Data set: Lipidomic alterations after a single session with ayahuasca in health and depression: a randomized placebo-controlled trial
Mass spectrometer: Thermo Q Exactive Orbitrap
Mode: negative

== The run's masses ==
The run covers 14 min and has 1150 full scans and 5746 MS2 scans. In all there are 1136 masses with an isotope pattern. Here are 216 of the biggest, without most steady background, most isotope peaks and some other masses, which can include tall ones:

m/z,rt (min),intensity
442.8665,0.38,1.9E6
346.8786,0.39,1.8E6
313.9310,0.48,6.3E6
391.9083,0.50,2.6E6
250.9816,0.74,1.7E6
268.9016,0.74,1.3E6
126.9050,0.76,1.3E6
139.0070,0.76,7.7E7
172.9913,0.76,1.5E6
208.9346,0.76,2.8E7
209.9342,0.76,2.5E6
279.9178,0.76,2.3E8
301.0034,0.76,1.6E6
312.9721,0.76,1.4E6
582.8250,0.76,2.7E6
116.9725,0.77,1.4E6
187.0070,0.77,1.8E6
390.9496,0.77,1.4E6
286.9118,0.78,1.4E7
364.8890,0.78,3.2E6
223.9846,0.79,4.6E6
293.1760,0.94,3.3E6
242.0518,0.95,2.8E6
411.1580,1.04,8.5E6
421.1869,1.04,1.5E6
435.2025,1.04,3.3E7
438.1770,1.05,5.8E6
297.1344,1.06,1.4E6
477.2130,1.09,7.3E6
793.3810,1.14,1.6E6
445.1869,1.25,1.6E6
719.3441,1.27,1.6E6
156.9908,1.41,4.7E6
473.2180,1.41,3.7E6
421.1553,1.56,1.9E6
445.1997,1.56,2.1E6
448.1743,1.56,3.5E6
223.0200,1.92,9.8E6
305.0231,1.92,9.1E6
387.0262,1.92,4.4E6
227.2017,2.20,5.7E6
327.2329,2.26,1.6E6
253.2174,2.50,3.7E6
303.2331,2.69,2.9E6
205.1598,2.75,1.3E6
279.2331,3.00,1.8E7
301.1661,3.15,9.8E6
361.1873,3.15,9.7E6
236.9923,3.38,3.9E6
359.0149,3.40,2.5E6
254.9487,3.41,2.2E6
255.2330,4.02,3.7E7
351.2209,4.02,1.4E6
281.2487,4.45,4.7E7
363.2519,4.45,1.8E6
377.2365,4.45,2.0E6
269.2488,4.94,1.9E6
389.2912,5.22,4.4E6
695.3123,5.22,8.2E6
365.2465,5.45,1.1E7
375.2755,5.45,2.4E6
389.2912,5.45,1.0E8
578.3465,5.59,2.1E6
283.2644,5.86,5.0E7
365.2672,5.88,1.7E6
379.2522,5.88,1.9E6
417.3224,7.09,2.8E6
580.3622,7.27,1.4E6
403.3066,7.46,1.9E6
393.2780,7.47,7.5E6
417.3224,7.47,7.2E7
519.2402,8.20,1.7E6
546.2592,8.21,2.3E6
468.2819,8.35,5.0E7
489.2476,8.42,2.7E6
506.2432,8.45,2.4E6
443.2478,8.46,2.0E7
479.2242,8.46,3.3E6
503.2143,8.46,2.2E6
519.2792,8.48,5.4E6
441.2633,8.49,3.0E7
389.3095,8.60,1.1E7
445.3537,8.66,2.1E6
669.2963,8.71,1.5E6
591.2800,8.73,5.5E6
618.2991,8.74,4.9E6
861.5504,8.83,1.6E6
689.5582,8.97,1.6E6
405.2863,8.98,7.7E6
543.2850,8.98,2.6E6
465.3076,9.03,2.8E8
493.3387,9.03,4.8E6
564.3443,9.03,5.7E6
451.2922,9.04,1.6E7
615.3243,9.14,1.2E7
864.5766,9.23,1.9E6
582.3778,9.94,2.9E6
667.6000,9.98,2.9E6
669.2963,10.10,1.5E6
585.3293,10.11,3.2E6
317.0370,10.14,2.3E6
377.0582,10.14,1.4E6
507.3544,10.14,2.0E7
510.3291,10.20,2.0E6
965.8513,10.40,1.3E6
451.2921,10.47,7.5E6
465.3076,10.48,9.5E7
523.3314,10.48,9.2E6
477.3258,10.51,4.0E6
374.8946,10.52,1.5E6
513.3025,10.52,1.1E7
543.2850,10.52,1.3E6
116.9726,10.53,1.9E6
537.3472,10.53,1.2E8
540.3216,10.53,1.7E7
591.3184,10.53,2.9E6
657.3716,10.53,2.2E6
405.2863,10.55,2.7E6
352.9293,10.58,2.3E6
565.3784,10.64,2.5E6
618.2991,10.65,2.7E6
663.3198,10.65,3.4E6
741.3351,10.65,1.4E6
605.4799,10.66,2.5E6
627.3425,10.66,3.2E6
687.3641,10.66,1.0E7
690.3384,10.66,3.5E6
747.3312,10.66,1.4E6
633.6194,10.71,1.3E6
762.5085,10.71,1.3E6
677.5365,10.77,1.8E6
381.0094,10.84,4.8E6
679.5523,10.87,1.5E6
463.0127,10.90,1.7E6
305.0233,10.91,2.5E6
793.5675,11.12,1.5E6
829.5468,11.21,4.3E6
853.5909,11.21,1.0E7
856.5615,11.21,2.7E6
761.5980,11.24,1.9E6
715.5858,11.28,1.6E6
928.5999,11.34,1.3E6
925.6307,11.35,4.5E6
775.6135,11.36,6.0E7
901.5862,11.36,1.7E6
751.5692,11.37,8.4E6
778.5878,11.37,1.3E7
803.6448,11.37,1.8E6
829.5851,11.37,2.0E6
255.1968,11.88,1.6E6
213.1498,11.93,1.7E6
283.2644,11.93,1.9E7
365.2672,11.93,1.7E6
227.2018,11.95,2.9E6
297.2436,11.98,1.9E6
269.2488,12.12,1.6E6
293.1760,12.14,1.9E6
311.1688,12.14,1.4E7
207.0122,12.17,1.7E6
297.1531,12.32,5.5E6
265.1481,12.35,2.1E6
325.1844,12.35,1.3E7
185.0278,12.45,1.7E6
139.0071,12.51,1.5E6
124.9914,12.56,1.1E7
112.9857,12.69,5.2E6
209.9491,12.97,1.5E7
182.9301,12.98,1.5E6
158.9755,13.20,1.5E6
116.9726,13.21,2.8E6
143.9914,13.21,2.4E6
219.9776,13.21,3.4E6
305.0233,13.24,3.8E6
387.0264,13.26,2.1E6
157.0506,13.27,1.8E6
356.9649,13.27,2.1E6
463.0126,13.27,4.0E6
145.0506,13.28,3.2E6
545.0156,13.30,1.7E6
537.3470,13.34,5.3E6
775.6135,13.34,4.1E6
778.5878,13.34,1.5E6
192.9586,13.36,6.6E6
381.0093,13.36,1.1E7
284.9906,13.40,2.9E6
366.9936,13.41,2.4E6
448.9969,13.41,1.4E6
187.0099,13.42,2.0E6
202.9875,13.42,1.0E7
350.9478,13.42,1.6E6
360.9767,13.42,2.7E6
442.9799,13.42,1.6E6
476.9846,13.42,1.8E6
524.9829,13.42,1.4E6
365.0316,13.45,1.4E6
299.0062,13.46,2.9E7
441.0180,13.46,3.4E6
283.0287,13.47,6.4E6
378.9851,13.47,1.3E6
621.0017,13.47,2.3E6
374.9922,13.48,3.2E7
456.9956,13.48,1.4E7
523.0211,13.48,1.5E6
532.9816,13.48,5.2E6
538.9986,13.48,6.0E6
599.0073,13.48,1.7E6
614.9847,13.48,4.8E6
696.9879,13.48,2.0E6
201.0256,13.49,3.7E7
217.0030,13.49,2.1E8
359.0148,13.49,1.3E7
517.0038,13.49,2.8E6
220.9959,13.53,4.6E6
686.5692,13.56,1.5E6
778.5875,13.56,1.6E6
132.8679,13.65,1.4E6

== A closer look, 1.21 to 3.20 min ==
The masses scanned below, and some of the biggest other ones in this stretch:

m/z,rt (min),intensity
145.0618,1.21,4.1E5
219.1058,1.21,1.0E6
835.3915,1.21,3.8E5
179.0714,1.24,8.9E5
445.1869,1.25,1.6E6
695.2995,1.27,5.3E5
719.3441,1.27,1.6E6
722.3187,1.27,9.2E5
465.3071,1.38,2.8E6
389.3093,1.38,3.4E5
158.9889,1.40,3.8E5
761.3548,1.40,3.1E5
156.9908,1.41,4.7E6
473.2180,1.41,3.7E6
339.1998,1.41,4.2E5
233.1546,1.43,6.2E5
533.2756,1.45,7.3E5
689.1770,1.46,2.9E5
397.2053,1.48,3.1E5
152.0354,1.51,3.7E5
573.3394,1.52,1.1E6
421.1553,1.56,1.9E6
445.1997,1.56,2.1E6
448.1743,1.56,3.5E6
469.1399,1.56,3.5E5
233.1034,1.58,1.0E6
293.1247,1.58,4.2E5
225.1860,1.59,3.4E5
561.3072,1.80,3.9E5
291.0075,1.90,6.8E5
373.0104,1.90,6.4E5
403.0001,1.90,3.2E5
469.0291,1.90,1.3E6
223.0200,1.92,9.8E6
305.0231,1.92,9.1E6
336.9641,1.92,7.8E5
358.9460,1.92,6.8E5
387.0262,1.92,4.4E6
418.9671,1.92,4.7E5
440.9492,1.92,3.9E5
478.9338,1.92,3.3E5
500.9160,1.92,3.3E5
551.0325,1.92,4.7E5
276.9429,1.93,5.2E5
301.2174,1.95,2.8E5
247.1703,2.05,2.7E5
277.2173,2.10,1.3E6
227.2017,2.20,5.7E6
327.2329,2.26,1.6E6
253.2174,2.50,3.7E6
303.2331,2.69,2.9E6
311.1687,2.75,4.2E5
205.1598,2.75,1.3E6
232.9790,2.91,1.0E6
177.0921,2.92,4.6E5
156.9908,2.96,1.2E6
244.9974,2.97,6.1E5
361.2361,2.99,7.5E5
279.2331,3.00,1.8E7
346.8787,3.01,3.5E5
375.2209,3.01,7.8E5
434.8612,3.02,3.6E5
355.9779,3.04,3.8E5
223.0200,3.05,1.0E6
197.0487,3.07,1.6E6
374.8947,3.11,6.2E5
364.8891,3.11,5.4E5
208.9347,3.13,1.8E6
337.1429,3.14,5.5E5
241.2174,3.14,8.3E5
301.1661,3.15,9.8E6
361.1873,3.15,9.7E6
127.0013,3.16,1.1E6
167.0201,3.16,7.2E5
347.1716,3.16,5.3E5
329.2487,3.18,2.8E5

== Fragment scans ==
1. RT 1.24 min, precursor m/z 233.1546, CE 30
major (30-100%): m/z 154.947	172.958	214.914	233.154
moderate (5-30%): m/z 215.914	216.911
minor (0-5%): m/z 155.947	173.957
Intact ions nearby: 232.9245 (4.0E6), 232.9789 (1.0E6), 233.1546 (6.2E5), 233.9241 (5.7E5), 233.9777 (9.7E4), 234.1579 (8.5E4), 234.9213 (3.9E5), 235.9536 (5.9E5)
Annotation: Reads as inorganic or metal-containing ion. The spectrum may be mixed.

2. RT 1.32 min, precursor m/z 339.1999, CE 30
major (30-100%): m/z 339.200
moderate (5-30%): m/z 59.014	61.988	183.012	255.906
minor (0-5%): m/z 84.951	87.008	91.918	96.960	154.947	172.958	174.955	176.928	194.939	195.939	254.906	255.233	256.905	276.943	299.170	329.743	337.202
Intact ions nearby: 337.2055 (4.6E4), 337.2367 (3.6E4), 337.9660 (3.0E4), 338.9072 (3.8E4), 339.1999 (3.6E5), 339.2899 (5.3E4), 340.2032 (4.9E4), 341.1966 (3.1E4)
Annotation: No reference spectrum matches. No confident formula. Small ions: 87.008 C3H3O3-, 59.014 C2H3O2-.

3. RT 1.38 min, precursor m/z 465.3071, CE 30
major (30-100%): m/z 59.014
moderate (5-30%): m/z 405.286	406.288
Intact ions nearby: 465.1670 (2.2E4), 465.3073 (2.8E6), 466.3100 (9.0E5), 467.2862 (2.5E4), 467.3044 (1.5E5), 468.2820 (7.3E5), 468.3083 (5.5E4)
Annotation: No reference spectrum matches. Tentative formulas, best first: C23H45O9- 0.86. Assuming C23H45O9-: fragment formulas: 405.286 C21H41O7-, 59.014 C2H3O2-. Neutral losses: C2H4O2 to 405.286.

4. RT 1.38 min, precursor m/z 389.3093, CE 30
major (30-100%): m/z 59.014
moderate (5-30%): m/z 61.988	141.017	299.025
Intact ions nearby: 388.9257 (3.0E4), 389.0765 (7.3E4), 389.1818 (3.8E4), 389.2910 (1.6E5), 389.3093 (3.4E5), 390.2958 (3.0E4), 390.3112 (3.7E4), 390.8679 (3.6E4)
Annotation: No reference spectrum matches. Tentative formulas, best first: C22H45O3S- 0.09. Small ions: 59.014 C2H3O2-.

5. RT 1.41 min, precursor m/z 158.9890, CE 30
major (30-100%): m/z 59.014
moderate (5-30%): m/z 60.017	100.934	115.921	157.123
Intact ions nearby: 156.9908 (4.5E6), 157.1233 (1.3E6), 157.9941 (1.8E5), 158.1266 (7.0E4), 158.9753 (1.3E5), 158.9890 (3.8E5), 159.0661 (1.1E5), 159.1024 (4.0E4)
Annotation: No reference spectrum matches. No confident formula.

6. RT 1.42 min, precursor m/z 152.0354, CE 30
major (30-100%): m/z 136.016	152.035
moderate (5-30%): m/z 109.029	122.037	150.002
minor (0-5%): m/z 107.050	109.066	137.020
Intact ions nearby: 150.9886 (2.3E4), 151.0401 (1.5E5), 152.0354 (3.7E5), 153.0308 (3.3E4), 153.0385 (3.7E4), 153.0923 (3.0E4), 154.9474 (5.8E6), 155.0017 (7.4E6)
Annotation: [M-H]- of C7H7NO3; a weak lead is 4-methyl-2-nitrophenol, Cc1ccc(O)c([N+](=O)[O-])c1 or something close to it. Class: Phenols.
Peak formulas, by exact mass:
152.035 precursor
136.016 C7H4O3-•
109.029 C6H5O2- (HNCO lost)
Structure candidates for C7H7NO3 [M-H]-, most likely first:
4-methyl-2-nitrophenol, Cc1ccc(O)c([N+](=O)[O-])c1: 44%
4-nitro-m-cresol, Cc1cc(O)ccc1[N+](=O)[O-]: 10%
2-methyl-4-nitrophenol, Cc1cc([N+](=O)[O-])ccc1O: 4%
none of these: 42%

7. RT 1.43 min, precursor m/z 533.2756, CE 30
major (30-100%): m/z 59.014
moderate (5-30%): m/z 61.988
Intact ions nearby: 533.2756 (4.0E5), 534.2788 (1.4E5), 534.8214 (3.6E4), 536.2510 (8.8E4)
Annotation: Tentative composition C29H41O9-.
Peak formulas, by exact mass:
59.014 C2H3O2-

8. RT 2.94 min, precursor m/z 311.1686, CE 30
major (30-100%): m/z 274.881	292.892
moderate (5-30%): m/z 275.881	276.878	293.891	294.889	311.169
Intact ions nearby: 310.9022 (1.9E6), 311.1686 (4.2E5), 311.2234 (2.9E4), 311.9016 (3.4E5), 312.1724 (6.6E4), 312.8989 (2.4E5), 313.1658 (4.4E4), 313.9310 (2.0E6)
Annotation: Likely formula C17H28O3S ([M-H]-, ion C17H27O3S-). Some main peaks are unassigned, so the spectrum may be mixed. The spectrum may be mixed.

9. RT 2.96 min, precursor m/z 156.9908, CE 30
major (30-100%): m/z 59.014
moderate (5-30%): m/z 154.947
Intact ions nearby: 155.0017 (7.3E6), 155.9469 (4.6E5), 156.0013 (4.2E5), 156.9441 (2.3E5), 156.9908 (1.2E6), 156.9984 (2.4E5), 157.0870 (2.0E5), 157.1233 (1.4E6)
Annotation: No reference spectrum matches. No confident formula. Neutral losses: H3PO4 to 59.014. Small ions: 59.014 C2H3O2-. The spectrum may be mixed.

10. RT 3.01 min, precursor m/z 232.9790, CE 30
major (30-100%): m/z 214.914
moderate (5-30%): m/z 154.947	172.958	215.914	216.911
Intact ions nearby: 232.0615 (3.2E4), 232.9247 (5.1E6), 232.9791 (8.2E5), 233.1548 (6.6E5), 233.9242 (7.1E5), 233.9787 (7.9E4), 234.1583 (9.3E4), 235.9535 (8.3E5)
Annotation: Reads as inorganic or metal-containing ion. The spectrum may be mixed.

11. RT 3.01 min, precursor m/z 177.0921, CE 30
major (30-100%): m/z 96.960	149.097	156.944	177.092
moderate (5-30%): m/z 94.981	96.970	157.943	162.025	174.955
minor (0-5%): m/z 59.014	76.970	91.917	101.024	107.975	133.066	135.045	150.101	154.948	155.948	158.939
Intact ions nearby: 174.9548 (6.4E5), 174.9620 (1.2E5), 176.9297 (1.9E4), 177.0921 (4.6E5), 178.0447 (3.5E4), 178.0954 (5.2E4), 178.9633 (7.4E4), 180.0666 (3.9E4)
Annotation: Likely formula C11H14O2 ([M-H]-, ion C11H13O2-).

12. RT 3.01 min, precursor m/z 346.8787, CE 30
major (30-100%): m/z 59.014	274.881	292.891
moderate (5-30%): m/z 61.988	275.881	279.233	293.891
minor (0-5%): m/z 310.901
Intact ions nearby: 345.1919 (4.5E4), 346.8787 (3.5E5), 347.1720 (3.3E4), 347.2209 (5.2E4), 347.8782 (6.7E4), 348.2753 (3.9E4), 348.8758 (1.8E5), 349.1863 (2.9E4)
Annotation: Reads as inorganic or metal-containing ion.

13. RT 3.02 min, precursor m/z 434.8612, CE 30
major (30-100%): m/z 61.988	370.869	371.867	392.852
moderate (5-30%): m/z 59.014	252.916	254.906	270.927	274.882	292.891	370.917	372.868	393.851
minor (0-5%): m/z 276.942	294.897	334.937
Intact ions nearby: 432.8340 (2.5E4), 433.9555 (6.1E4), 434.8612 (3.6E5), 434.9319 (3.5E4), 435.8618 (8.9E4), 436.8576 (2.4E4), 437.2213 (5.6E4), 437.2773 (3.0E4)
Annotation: Reads as inorganic or metal-containing ion.

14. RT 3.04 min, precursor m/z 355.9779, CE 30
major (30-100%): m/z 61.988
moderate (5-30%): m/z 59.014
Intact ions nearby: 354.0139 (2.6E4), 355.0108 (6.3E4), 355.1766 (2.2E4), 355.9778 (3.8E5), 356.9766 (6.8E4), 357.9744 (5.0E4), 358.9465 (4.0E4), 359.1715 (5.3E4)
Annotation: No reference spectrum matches. Tentative formulas, best first: C9H11ClN3O6S2- 0.22; C13H11BrNO6- 0.17. Small ions: 59.014 C2H3O2-.

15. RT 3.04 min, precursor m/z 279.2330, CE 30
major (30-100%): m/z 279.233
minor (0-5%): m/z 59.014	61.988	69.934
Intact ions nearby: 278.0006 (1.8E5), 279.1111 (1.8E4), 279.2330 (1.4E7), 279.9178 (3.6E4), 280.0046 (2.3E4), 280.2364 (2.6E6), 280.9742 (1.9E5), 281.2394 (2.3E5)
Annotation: Ion formula C18H31O2-; adduct and structure open.

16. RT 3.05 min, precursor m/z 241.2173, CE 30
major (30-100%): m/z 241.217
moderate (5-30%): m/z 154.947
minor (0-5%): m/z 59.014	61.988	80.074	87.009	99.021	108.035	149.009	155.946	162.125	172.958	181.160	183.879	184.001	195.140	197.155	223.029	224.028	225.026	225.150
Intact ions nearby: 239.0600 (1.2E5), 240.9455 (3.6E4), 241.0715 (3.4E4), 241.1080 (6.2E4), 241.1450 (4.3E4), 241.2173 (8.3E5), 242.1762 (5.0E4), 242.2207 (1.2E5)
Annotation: Tentative composition C15H29O2-.

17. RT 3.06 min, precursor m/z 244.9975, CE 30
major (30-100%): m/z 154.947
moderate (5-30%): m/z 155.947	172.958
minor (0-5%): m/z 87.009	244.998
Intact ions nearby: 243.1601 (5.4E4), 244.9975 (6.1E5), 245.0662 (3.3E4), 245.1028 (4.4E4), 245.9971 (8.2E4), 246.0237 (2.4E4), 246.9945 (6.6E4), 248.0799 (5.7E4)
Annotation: Reads as inorganic or metal-containing ion.

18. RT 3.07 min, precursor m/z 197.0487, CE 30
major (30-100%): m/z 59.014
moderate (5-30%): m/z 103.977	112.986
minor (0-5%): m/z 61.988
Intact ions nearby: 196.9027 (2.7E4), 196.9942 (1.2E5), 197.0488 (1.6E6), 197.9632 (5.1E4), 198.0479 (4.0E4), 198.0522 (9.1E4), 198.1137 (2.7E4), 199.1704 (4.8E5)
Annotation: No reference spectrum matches. Tentative formulas, best first: C6H13O5S- 0.80. Top candidate: [M-H]- of C6H14O5S. Small ions: 59.014 C2H3O2-.

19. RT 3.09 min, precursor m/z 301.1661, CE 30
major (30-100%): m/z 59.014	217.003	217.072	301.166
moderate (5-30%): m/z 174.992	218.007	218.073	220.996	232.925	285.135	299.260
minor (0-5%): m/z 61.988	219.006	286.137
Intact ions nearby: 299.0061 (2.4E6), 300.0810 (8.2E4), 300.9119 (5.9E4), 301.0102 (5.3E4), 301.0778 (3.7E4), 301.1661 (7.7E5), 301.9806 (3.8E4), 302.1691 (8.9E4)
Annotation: Tentative composition C15H25O6-. The call may need more than this one scan.
Peak formulas, by exact mass:
301.166 precursor
285.135 C14H21O6- (CH4 lost)
217.072 C9H13O6- (C6H12 lost)
59.014 C2H3O2-

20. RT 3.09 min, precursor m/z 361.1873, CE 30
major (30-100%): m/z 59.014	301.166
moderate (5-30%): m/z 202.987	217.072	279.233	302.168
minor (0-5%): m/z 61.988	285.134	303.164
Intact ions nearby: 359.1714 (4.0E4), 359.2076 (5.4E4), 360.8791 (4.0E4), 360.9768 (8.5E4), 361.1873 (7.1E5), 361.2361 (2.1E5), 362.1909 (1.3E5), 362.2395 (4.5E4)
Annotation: Comes out with scan 19, and together they fit one molecule, C15H26O6, as [M-H]- there and [M+CH3COO]- here. From this scan alone: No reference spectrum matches. Tentative formulas, best first: C17H29O8- 0.85. Top candidate: [M-H]- of C17H30O8. Assuming C17H29O8-: fragments: 301.166 C15H25O6-, 285.134 C14H21O6-, 217.072 C9H13O6-, 59.014 C2H3O2-. Neutral losses: C2H4O2 to 301.166.

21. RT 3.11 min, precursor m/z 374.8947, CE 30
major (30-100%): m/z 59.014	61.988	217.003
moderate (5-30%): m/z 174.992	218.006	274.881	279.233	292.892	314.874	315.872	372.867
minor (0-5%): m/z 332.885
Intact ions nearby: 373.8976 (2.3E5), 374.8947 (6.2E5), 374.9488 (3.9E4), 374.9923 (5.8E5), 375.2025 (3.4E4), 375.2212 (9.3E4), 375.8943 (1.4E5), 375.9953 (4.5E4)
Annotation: Reads as inorganic or metal-containing ion. A better scan would help confirm this. The spectrum may be mixed.

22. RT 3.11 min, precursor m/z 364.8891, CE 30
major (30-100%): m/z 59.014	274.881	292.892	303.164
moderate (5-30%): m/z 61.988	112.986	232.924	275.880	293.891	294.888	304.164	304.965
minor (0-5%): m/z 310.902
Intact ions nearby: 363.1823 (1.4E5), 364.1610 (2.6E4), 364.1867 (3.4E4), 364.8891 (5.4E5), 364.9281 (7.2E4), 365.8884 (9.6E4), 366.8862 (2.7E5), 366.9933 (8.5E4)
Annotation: Reads as inorganic or metal-containing ion.

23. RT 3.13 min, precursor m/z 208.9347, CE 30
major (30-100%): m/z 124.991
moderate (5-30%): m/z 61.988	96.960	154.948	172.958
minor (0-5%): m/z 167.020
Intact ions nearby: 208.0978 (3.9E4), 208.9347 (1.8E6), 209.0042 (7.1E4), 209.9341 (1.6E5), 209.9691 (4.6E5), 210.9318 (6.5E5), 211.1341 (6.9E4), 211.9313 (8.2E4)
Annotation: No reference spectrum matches. Tentative formulas, best first: C5H3Cl2N2OS- 0.45.

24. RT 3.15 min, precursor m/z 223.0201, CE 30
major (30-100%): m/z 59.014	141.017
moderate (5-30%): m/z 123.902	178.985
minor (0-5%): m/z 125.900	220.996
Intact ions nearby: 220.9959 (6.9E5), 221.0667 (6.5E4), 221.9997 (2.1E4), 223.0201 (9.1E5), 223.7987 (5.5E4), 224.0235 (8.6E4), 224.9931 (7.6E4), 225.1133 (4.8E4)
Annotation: Likely salt cluster ion: C6H9O6Na2-.

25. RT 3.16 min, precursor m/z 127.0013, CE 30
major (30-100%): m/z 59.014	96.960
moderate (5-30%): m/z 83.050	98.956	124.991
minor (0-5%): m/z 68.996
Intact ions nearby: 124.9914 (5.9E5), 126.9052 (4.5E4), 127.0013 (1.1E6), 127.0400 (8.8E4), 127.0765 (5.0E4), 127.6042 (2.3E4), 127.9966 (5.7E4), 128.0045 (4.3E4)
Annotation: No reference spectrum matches. No confident formula. Small ions: 59.014 C2H3O2-.

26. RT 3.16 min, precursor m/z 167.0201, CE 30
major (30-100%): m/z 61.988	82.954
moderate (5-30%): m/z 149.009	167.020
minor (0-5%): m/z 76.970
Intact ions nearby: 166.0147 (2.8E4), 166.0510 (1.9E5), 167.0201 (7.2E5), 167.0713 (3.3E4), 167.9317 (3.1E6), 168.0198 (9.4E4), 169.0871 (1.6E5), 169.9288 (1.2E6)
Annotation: Likely magnesium adduct ion: MgC3H10NO3Cl-.

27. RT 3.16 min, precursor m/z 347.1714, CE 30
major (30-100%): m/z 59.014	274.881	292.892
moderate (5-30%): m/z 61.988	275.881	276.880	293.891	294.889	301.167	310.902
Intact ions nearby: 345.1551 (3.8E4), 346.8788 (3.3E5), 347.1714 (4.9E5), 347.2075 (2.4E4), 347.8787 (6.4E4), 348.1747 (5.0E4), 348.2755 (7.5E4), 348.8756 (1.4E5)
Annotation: Comes out with scan 19, and together they fit one molecule, C15H26O6, as [M-H]- there and [M+HCOO]- here. Without that clue: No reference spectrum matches. No confident formula. Neutral losses: CH2O2 to 301.167. Small ions: 59.014 C2H3O2-.

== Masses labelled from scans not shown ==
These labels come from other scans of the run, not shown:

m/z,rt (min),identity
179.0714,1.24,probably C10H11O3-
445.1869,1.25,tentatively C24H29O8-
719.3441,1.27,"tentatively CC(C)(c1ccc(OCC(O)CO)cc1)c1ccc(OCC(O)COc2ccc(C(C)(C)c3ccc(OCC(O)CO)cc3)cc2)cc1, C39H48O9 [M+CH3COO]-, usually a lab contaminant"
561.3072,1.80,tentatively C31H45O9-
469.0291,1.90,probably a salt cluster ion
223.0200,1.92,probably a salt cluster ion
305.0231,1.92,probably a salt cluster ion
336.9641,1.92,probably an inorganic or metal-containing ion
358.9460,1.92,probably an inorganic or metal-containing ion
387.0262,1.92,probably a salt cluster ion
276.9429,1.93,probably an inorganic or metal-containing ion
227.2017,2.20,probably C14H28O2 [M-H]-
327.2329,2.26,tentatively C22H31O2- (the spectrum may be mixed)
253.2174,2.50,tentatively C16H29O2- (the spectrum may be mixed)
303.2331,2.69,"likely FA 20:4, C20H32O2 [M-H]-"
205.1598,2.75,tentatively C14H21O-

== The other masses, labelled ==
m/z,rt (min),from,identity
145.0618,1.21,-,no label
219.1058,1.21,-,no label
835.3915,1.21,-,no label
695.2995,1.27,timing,"probably [M+Cl]- of the molecule that gives 719.3441 (C39H48O9), usually a lab contaminant"
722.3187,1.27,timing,"probably [M+NO3]- of the molecule that gives 719.3441 (C39H48O9), usually a lab contaminant"
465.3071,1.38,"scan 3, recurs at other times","no label (perhaps background, or a peak's tail)"
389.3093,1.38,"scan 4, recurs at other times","no label (perhaps background, or a peak's tail)"
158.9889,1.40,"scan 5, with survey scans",probably an isotope peak of 156.9908
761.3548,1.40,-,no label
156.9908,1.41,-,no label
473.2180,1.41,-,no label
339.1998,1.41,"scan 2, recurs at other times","no label (perhaps background, or a peak's tail)"
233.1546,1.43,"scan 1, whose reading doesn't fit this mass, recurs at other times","no label (perhaps background, or a peak's tail)"
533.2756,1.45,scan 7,tentatively C29H41O9-
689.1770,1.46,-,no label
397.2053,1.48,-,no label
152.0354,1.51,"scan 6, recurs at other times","tentatively 4-methyl-2-nitrophenol or an isomer, C7H7NO3 [M-H]- (perhaps background, or a peak's tail)"
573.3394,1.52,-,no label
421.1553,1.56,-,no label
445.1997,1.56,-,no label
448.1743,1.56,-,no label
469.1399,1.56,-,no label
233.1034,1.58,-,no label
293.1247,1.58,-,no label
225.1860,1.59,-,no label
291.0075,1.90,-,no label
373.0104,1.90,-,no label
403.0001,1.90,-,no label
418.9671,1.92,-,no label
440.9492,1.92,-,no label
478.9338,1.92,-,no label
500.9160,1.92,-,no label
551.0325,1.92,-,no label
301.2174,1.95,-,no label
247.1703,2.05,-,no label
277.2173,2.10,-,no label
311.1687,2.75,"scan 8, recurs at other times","probably C17H28O3S [M-H]- (the spectrum may be mixed) (perhaps background, or a peak's tail)"
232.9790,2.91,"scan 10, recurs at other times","probably an inorganic or metal-containing ion (perhaps background, or a peak's tail)"
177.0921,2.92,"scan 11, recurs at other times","probably C11H14O2 [M-H]- (perhaps background, or a peak's tail)"
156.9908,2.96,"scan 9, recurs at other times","no label (perhaps background, or a peak's tail)"
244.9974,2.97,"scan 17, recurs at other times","probably an inorganic or metal-containing ion (perhaps background, or a peak's tail)"
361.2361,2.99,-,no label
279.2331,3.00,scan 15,probably C18H31O2-
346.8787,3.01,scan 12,probably an inorganic or metal-containing ion
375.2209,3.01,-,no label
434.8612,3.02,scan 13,probably an inorganic or metal-containing ion
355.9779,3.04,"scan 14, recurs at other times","no label (perhaps background, or a peak's tail)"
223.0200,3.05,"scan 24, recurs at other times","probably a salt cluster ion (perhaps background, or a peak's tail)"
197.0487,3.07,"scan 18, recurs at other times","no label (perhaps background, or a peak's tail)"
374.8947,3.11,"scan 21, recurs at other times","probably an inorganic or metal-containing ion (perhaps background, or a peak's tail)"
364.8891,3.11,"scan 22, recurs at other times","probably an inorganic or metal-containing ion (perhaps background, or a peak's tail)"
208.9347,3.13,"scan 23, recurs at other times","no label (perhaps background, or a peak's tail)"
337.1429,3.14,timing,probably [M+Cl]- of the molecule that gives 301.1661 (tentatively C15H26O6)
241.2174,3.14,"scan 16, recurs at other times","tentatively C15H29O2- (perhaps background, or a peak's tail)"
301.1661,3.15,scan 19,"tentatively C15H25O6-, which with 347.1716, 361.1873 and 337.1429 fits [M-H]- of C15H26O6"
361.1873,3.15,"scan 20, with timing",probably [M+CH3COO]- of the molecule that gives 301.1661 (tentatively C15H26O6)
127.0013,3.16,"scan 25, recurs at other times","no label (perhaps background, or a peak's tail)"
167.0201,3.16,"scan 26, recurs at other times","probably a magnesium adduct ion (perhaps background, or a peak's tail)"
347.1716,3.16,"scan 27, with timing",probably [M+HCOO]- of the molecule that gives 301.1661 (tentatively C15H26O6)
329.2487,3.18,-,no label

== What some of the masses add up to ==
- At 1.27 min, 3 masses probably come from one molecule, tentatively CC(C)(c1ccc(OCC(O)CO)cc1)c1ccc(OCC(O)COc2ccc(C(C)(C)c3ccc(OCC(O)CO)cc3)cc2)cc1 (C39H48O9), usually a lab contaminant: 719.3441 [M+CH3COO]-, 695.2995 [M+Cl]- and 722.3187 [M+NO3]-.
- At 3.15 min, 4 masses probably come from one molecule, C15H26O6: 301.1661 [M-H]-, 347.1716 [M+HCOO]-, 361.1873 [M+CH3COO]- and 337.1429 [M+Cl]-.